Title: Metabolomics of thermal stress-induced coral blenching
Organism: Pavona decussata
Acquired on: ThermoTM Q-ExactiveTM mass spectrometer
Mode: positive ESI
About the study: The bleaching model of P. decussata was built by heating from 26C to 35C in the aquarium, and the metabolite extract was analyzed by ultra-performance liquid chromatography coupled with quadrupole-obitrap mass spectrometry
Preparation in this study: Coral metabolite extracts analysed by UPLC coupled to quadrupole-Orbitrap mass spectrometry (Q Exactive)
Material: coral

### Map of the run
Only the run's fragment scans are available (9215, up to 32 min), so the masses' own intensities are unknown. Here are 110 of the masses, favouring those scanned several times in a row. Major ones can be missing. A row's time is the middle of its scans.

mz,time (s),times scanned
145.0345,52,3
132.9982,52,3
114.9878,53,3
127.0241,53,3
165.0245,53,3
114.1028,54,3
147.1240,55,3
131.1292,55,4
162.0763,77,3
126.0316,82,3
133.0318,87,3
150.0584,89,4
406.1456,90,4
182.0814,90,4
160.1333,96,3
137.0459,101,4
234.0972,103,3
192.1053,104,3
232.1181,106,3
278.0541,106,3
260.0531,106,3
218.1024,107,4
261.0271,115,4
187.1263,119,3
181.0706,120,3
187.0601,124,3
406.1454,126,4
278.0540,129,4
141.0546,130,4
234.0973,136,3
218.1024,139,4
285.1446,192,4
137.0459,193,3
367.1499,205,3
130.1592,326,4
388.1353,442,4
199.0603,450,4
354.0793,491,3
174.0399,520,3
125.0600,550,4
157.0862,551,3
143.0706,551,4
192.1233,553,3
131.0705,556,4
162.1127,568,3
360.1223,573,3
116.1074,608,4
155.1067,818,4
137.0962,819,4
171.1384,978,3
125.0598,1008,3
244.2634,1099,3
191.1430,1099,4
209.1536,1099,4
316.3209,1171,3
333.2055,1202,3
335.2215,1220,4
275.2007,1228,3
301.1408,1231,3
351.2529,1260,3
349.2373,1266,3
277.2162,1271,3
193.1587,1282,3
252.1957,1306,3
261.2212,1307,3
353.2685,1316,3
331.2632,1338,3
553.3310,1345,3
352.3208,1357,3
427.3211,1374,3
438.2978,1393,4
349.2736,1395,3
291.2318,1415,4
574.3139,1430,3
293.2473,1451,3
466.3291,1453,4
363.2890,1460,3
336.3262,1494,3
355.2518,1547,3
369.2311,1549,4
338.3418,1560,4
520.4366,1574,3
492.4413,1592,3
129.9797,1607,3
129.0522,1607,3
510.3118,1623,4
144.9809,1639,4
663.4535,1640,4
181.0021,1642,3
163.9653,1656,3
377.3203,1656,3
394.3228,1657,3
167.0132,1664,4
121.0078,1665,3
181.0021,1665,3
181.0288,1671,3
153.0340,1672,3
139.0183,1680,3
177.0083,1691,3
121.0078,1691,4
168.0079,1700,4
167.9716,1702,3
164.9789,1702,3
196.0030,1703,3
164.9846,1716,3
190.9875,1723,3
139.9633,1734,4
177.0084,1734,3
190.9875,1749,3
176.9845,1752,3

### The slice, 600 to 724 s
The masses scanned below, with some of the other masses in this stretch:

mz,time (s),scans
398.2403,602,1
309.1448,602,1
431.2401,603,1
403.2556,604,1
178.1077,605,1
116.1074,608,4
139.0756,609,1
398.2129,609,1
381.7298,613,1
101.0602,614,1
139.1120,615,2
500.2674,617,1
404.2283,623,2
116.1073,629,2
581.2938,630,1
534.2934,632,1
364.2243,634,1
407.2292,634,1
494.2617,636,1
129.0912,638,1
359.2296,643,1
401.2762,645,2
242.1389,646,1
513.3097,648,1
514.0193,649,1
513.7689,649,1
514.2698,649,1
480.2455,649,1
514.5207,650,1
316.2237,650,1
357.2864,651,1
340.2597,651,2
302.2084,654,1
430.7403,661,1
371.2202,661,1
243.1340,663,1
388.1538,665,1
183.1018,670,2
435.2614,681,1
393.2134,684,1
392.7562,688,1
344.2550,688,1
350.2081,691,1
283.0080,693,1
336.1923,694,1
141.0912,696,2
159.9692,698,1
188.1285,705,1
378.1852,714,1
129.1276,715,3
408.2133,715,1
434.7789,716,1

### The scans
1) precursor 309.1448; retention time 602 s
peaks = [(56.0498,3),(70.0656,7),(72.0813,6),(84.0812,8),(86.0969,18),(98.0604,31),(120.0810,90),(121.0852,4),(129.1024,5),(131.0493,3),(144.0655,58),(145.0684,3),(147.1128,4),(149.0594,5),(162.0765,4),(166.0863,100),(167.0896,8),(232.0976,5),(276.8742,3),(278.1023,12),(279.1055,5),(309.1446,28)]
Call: Likely formula C15H20N2O5 ([M+H]+, ion C15H21N2O5+).
Ranked candidates for C15H20N2O5 [M+H]+:
  CNC(CCC(=O)NC(Cc1ccccc1)C(=O)O)C(=O)O (in silico) 0.20
  none of these 0.80
Peak assignments:
  70.0656 C4H8N+
  72.0813 C4H10N+
  84.0812 C5H10N+
  86.0969 C5H12N+
  98.0604 C5H8NO+
  120.0810 C8H10N+
  129.1024 C6H13N2O+
  144.0655 C6H10NO3+
  149.0594 C9H9O2+
  166.0863 C9H12NO2+
  232.0976 C13H14NO3+ loss of C2H7NO2
  278.1023 C14H16NO5+ loss of CH5N
  309.1446 C15H21N2O5+ (precursor)

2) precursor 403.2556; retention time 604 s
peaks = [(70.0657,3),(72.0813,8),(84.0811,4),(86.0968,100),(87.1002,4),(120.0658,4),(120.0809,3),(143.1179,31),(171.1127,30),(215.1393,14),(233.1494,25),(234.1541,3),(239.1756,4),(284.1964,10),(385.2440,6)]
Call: Likely formula C18H34N4O6 ([M+H]+, ion C18H35N4O6+).
Peak assignments:
  72.0813 C4H10N+
  86.0968 C5H12N+
  143.1179 C7H15N2O+
  171.1127 C8H15N2O2+
  215.1393 C10H19N2O3+
  233.1494 C10H21N2O4+

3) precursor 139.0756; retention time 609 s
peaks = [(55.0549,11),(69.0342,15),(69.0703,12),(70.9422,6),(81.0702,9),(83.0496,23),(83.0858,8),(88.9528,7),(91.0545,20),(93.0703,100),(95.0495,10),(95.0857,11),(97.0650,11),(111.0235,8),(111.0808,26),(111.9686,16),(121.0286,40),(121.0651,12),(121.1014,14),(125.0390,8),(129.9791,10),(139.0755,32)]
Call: Composition C8H11O2+; not identified further.
Peak assignments:
  55.0549 C4H7+ loss of C4H4O2
  69.0342 C4H5O+ loss of C4H6O
  69.0703 C5H9+ loss of C3H2O2
  81.0702 C6H9+ loss of C2H2O2
  83.0496 C5H7O+ loss of C3H4O
  83.0858 C6H11+ loss of C2O2
  91.0545 C7H7+ loss of CH4O2
  93.0703 C7H9+ loss of CH2O2
  95.0495 C6H7O+ loss of C2H4O
  95.0857 C7H11+ loss of CO2
  97.0650 C6H9O+ loss of C2H2O
  111.0808 C7H11O+ loss of CO
  121.0651 C8H9O+ loss of H2O
  139.0755 C8H11O2+ (precursor)

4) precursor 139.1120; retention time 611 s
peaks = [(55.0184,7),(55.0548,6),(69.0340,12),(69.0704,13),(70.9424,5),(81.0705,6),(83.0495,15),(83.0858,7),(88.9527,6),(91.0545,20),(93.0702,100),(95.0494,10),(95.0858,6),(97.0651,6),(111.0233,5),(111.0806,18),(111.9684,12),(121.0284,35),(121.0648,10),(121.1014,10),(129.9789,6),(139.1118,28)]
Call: Composition C9H15O+; not identified further.
Peak assignments:
  55.0184 C3H3O+ loss of C6H12
  55.0548 C4H7+ loss of C5H8O
  69.0340 C4H5O+ loss of C5H10
  69.0704 C5H9+ loss of C4H6O
  81.0705 C6H9+ loss of C3H6O
  83.0495 C5H7O+ loss of C4H8
  83.0858 C6H11+ loss of C3H4O
  91.0545 C7H7+
  93.0702 C7H9+ loss of C2H6O
  95.0494 C6H7O+ loss of C3H8
  95.0858 C7H11+ loss of C2H4O
  97.0651 C6H9O+ loss of C3H6
  111.0806 C7H11O+ loss of C2H4
  121.1014 C9H13+ loss of H2O
  139.1118 C9H15O+ (precursor)

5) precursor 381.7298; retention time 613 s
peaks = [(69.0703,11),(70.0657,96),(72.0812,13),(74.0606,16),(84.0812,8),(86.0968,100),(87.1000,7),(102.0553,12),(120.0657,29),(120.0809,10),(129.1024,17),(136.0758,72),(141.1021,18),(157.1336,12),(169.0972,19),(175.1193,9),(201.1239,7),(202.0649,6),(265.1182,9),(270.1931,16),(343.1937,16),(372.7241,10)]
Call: Fragments with one fitting formula: 169.0972 C8H13N2O2+, 157.1336 C8H17N2O+, 136.0758 C8H10NO+, 129.1024 C6H13N2O+, 120.0809 C8H10N+, 120.0657 C4H10NO3+, 102.0553 C4H8NO2+, 86.0968 C5H12N+, 84.0812 C5H10N+, 74.0606 C3H8NO+, 72.0812 C4H10N+, 70.0657 C4H8N+, 69.0703 C5H9+.

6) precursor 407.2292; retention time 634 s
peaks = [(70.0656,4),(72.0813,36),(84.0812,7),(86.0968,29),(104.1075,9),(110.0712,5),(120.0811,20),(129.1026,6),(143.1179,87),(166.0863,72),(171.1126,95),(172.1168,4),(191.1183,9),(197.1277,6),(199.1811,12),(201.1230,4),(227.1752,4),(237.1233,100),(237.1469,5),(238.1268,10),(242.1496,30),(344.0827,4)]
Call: Likely formula C20H30N4O5 ([M+H]+, ion C20H31N4O5+). Likely class: Polypeptides.
Peak assignments:
  70.0656 C4H8N+
  72.0813 C4H10N+
  84.0812 C5H10N+
  86.0968 C5H12N+
  104.1075 C5H14NO+
  110.0712 C5H8N3+
  120.0811 C8H10N+
  129.1026 C6H13N2O+
  143.1179 C7H15N2O+
  166.0863 C9H12NO2+
  171.1126 C8H15N2O2+
  191.1183 C11H15N2O+
  199.1811 C11H23N2O+
  201.1230 C9H17N2O3+
  237.1233 C12H17N2O3+
  242.1496 C11H20N3O3+

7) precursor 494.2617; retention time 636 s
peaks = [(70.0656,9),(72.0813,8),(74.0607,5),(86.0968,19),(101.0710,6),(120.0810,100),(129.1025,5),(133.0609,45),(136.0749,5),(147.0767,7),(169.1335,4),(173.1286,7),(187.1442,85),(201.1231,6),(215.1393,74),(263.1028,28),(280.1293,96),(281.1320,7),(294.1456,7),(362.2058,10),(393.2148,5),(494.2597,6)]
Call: Likely formula C23H35N5O7 ([M+H]+, ion C23H36N5O7+).
Peak assignments:
  70.0656 C4H8N+
  72.0813 C4H10N+
  74.0607 C3H8NO+
  86.0968 C5H12N+
  101.0710 C4H9N2O+
  120.0810 C8H10N+
  129.1025 C6H13N2O+
  133.0609 C4H9N2O3+
  147.0767 C5H11N2O3+
  173.1286 C8H17N2O2+
  187.1442 C9H19N2O2+
  201.1231 C9H17N2O3+
  215.1393 C10H19N2O3+
  263.1028 C13H15N2O4+
  280.1293 C13H18N3O4+
  294.1456 C14H20N3O4+
  393.2148 C19H29N4O5+
  494.2597 C23H36N5O7+ (precursor)

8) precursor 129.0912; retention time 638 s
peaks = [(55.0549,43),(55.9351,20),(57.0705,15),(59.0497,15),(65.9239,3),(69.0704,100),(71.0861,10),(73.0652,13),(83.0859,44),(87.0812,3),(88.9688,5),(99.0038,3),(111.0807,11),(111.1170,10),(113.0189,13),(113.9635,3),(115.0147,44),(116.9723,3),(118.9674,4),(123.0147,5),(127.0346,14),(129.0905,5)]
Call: Likely formula C7H12O2 ([M+H]+, ion C7H13O2+).
Peak assignments:
  55.0549 C4H7+ loss of C3H6O2
  57.0705 C4H9+ loss of C3H4O2
  59.0497 C3H7O+ loss of C4H6O
  69.0704 C5H9+ loss of C2H4O2
  71.0861 C5H11+ loss of C2H2O2
  73.0652 C4H9O+ loss of C3H4O
  83.0859 C6H11+ loss of CH2O2
  111.0807 C7H11O+ loss of H2O
  129.0905 C7H13O2+ (precursor)

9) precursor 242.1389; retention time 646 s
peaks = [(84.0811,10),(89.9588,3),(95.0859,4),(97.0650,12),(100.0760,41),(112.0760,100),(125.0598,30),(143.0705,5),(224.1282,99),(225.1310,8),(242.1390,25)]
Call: Likely formula C12H19NO4 ([M+H]+, ion C12H20NO4+).
Peak assignments:
  84.0811 C5H10N+
  95.0859 C7H11+
  97.0650 C6H9O+
  100.0760 C5H10NO+
  112.0760 C6H10NO+
  125.0598 C7H9O2+
  143.0705 C7H11O3+ loss of C5H9NO
  224.1282 C12H18NO3+ loss of H2O
  242.1390 C12H20NO4+ (precursor)

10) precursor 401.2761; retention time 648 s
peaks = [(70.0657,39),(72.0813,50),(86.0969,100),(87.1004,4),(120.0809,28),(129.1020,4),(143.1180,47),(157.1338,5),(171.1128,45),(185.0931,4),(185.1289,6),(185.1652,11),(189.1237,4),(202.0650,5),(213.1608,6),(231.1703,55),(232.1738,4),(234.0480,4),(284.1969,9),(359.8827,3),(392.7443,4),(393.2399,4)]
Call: Likely formula C19H36N4O5 ([M+H]+, ion C19H37N4O5+).
Peak assignments:
  70.0657 C4H8N+
  72.0813 C4H10N+
  86.0969 C5H12N+
  120.0809 C8H10N+
  129.1020 C6H13N2O+
  143.1180 C7H15N2O+
  157.1338 C8H17N2O+
  171.1128 C8H15N2O2+
  185.1289 C9H17N2O2+
  185.1652 C10H21N2O+
  189.1237 C8H17N2O3+
  202.0650 C15H8N+
  213.1608 C11H21N2O2+
  231.1703 C11H23N2O3+
  284.1969 C14H26N3O3+

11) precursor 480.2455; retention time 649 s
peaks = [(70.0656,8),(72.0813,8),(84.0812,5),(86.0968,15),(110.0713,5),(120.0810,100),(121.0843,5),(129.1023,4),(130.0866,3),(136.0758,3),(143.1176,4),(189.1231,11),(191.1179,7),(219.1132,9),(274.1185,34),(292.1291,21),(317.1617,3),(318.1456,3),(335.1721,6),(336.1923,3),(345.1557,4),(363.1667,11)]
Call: Likely formula C22H33N5O7 ([M+H]+, ion C22H34N5O7+).
Peak assignments:
  70.0656 C4H8N+
  72.0813 C4H10N+
  84.0812 C5H10N+
  86.0968 C5H12N+
  110.0713 C5H8N3+
  120.0810 C8H10N+
  129.1023 C6H13N2O+
  189.1231 C8H17N2O3+
  191.1179 C11H15N2O+
  219.1132 C12H15N2O2+
  274.1185 C14H16N3O3+
  292.1291 C14H18N3O4+
  335.1721 C16H23N4O4+
  345.1557 C17H21N4O4+
  363.1667 C17H23N4O5+

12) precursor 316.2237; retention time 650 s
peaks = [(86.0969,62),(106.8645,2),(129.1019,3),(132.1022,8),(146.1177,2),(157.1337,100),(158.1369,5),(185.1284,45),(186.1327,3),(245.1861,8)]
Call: Likely formula C15H29N3O4 ([M+H]+, ion C15H30N3O4+).
Ranked candidates for C15H29N3O4 [M+H]+:
  Ala-Ile-Ile, CCC(C)C(NC(=O)C(NC(=O)C(C)N)C(C)CC)C(=O)O 0.08
  Ala-Ile-Leu, CCC(C)C(NC(=O)C(C)N)C(=O)NC(CC(C)C)C(=O)O 0.06
  Ala-Leu-Ile, CCC(C)C(NC(=O)C(CC(C)C)NC(=O)C(C)N)C(=O)O 0.05
  Ala-Leu-Leu, CC(C)CC(NC(=O)C(CC(C)C)NC(=O)C(C)N)C(=O)O 0.03
  none of these 0.78
Peak assignments:
  86.0969 C5H12N+
  132.1022 C6H14NO2+
  157.1337 C8H17N2O+
  185.1284 C9H17N2O2+
  245.1861 C12H25N2O3+ loss of C3H5NO

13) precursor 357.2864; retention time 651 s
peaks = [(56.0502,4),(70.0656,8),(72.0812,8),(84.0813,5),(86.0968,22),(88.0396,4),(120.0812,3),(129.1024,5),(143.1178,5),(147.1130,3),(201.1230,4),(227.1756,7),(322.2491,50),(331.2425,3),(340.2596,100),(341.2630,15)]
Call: Composition C18H37N4O3+; not identified further.
Ranked candidates for C18H33N3O3 [M+NH4]+:
  O=C1CCCCCNC(=O)CCCCCNC(=O)CCCCCN1 0.10
  3,6,9-tris(2-methylpropyl)-1,4,7-triazonane-2,5,8-trione, CC(C)CC1NC(=O)C(CC(C)C)NC(=O)C(CC(C)C)NC1=O (in silico) 0.07
  none of these 0.83
Peak assignments:
  70.0656 C4H8N+
  72.0812 C4H10N+
  84.0813 C5H10N+
  86.0968 C5H12N+
  129.1024 C6H13N2O+
  143.1178 C7H15N2O+
  227.1756 C12H23N2O2+
  322.2491 C18H32N3O2+ loss of H2O + NH3
  340.2596 C18H34N3O3+ loss of NH3

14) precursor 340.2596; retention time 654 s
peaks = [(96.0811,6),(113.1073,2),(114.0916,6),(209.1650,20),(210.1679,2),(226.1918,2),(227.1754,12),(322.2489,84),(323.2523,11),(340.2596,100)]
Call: Composition C18H34N3O3+; not identified further. Likely class: Lactams.
Peak assignments:
  96.0811 C6H10N+
  114.0916 C6H12NO+
  209.1650 C12H21N2O+
  227.1754 C12H23N2O2+
  322.2489 C18H32N3O2+ loss of H2O
  340.2596 C18H34N3O3+ (precursor)

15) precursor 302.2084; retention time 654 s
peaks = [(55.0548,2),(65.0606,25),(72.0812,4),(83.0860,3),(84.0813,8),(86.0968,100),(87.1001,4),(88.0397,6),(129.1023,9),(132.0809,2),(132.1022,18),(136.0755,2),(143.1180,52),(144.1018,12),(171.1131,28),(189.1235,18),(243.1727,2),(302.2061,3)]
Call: Likely formula C14H27N3O4 ([M+H]+, ion C14H28N3O4+).
Ranked candidates for C14H27N3O4 [M+H]+:
  Gly-Ile-Ile, CCC(C)C(NC(=O)C(NC(=O)CN)C(C)CC)C(=O)O 0.17
  Gly-Leu-Ile, CCC(C)C(NC(=O)C(CC(C)C)NC(=O)CN)C(=O)O 0.05
  Gly-Ile-Leu, CCC(C)C(NC(=O)CN)C(=O)NC(CC(C)C)C(=O)O 0.04
  none of these 0.74
Peak assignments:
  84.0813 C5H10N+
  86.0968 C5H12N+
  88.0397 C3H6NO2+
  129.1023 C6H13N2O+
  132.1022 C6H14NO2+
  143.1180 C7H15N2O+
  144.1018 C7H14NO2+
  171.1131 C8H15N2O2+
  189.1235 C8H17N2O3+
  302.2061 C14H28N3O4+ (precursor)

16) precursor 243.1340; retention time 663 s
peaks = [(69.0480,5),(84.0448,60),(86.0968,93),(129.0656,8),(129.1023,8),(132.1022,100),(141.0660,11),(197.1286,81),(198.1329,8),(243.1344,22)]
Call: Likely formula C11H18N2O4 ([M+H]+, ion C11H19N2O4+). Likely class: Carboxylic acids and derivatives.
Ranked candidates for C11H18N2O4 [M+H]+:
  3-(5-butan-2-yl-3,6-dioxopiperazin-2-yl)propanoic acid, CCC(C)C1NC(=O)C(CCC(=O)O)NC1=O 0.07
  PyroglutamylIsoleucine, CCC(C)C(NC(=O)C1CCC(=O)N1)C(=O)O 0.06
  Pyroglutamylleucine, CC(C)CC(NC(=O)C1CCC(=O)N1)C(=O)O 0.05
  none of these 0.82
Peak assignments:
  84.0448 C4H6NO+
  86.0968 C5H12N+
  129.0656 C5H9N2O2+
  129.1023 C6H13N2O+
  132.1022 C6H14NO2+
  141.0660 C6H9N2O2+
  197.1286 C10H17N2O2+ loss of CH2O2
  243.1344 C11H19N2O4+ (precursor)

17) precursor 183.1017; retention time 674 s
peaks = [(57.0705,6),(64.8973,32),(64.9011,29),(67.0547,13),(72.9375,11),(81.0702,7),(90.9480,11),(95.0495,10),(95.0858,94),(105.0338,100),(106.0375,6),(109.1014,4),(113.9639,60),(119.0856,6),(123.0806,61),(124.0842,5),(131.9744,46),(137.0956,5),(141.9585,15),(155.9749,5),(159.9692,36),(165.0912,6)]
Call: Composition C10H15O3+; not identified further.
Ranked candidates for C10H14O3 [M+H]+:
  3-oxaspiro[5.5]undecane-2,4-dione, O=C1CC2(CCCCC2)CC(=O)O1 0.24
  none of these 0.76
Peak assignments:
  57.0705 C4H9+
  67.0547 C5H7+
  81.0702 C6H9+
  95.0495 C6H7O+ loss of C4H8O2
  95.0858 C7H11+ loss of C3H4O3
  105.0338 C7H5O+
  109.1014 C8H13+ loss of C2H2O3
  119.0856 C9H11+ loss of CH2O2 + H2O
  123.0806 C8H11O+ loss of C2H4O2
  137.0956 C9H13O+ loss of CH2O2
  165.0912 C10H13O2+ loss of H2O

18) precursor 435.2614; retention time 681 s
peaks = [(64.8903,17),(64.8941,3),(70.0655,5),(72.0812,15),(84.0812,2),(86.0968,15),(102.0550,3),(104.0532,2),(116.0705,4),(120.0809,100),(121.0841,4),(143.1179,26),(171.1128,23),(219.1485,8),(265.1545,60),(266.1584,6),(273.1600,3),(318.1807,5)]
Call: Likely formula C22H34N4O5 ([M+H]+, ion C22H35N4O5+). Likely class: Polypeptides.
Peak assignments:
  70.0655 C4H8N+
  72.0812 C4H10N+
  86.0968 C5H12N+
  116.0705 C5H10NO2+
  120.0809 C8H10N+
  143.1179 C7H15N2O+
  171.1128 C8H15N2O2+
  265.1545 C14H21N2O3+

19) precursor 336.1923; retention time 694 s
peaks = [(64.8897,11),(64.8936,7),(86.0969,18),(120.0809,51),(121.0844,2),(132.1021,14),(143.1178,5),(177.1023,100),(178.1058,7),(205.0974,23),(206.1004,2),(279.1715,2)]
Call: Likely formula C17H25N3O4 ([M+H]+, ion C17H26N3O4+).
Ranked candidates for C17H25N3O4 [M+H]+:
  Gly-Phe-Leu, CC(C)CC(NC(=O)C(Cc1ccccc1)NC(=O)CN)C(=O)O 0.20
  Gly-Phe-Ile, CCC(C)C(NC(=O)C(Cc1ccccc1)NC(=O)CN)C(=O)O 0.06
  Phe-Gly-Leu, CC(C)CC(NC(=O)CNC(=O)C(N)Cc1ccccc1)C(=O)O 0.03
  none of these 0.71
Peak assignments:
  86.0969 C5H12N+
  120.0809 C8H10N+
  132.1021 C6H14NO2+
  143.1178 C7H15N2O+
  177.1023 C10H13N2O+
  205.0974 C11H13N2O2+

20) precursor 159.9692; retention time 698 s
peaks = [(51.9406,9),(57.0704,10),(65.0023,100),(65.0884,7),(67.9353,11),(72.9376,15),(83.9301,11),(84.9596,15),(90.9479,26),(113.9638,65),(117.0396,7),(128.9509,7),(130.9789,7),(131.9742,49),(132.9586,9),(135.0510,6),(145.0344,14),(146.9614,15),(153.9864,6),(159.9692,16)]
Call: Reads as inorganic or metal-containing ion.

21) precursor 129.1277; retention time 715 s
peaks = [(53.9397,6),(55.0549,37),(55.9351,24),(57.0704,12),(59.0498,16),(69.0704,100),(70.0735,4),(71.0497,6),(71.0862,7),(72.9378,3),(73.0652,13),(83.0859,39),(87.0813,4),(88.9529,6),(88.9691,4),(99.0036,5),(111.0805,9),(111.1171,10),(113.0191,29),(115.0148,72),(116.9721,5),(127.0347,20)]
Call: Likely formula C8H16O ([M+H]+, ion C8H17O+).
Ranked candidates for C8H16O [M+H]+:
  1-Octen-3-ol, C=CC(O)CCCCC 0.44
  none of these 0.56
Peak assignments:
  55.0549 C4H7+ loss of C4H10O
  57.0704 C4H9+ loss of C4H8O
  59.0498 C3H7O+ loss of C5H10
  69.0704 C5H9+ loss of C3H8O
  71.0497 C4H7O+ loss of C4H10
  71.0862 C5H11+ loss of C3H6O
  73.0652 C4H9O+ loss of C4H8
  83.0859 C6H11+ loss of C2H6O
  111.1171 C8H15+ loss of H2O

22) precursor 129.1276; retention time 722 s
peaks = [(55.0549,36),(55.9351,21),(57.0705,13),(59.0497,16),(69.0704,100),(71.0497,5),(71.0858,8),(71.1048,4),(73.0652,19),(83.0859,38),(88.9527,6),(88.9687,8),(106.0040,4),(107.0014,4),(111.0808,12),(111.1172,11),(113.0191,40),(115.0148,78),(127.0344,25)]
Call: Likely formula C8H16O ([M+H]+, ion C8H17O+).
Ranked candidates for C8H16O [M+H]+:
  1-Octen-3-ol, C=CC(O)CCCCC 0.44
  none of these 0.56
Peak assignments:
  55.0549 C4H7+ loss of C4H10O
  57.0705 C4H9+ loss of C4H8O
  59.0497 C3H7O+ loss of C5H10
  69.0704 C5H9+ loss of C3H8O
  71.0497 C4H7O+ loss of C4H10
  71.0858 C5H11+ loss of C3H6O
  73.0652 C4H9O+ loss of C4H8
  83.0859 C6H11+ loss of C2H6O
  111.1172 C8H15+ loss of H2O

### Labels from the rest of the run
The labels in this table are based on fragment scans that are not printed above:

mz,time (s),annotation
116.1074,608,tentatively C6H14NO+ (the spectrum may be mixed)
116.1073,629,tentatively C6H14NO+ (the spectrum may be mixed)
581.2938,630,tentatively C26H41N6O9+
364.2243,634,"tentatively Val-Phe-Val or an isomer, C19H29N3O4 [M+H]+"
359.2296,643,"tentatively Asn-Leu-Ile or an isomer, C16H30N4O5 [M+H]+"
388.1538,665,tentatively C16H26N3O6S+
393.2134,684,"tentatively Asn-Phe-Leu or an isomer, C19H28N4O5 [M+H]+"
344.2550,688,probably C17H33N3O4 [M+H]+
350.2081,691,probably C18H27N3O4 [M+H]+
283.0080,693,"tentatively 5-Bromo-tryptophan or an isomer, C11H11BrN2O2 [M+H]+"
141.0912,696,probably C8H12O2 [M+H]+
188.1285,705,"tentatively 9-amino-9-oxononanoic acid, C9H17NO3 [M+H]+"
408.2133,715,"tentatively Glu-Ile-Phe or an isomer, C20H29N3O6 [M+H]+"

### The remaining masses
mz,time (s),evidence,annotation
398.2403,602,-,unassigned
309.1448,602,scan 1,probably C15H20N2O5 [M+H]+
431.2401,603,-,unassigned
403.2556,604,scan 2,probably C18H34N4O6 [M+H]+
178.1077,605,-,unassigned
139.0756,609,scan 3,C8H11O2+
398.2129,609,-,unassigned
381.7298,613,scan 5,unassigned
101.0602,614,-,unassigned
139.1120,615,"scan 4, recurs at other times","C9H15O+ (perhaps background, or a peak's tail)"
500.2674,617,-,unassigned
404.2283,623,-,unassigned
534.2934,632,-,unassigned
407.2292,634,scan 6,probably C20H30N4O5 [M+H]+
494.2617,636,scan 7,probably C23H35N5O7 [M+H]+
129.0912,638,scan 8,probably C7H12O2 [M+H]+
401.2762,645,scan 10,probably C19H36N4O5 [M+H]+
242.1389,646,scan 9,probably C12H19NO4 [M+H]+
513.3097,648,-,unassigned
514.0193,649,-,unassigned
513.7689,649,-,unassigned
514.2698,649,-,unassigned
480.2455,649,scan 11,probably C22H33N5O7 [M+H]+
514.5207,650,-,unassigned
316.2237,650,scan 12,probably C15H29N3O4 [M+H]+
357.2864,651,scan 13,C18H37N4O3+
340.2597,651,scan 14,C18H34N3O3+
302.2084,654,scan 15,probably C14H27N3O4 [M+H]+
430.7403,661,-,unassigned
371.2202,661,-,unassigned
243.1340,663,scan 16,probably C11H18N2O4 [M+H]+
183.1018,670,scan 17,C10H15O3+
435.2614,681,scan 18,probably C22H34N4O5 [M+H]+
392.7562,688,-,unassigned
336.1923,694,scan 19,probably C17H25N3O4 [M+H]+
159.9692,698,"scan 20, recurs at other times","probably an inorganic or metal-containing ion (perhaps background, or a peak's tail)"
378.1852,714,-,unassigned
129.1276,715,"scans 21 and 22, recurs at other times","probably C8H16O [M+H]+ (perhaps background, or a peak's tail)"
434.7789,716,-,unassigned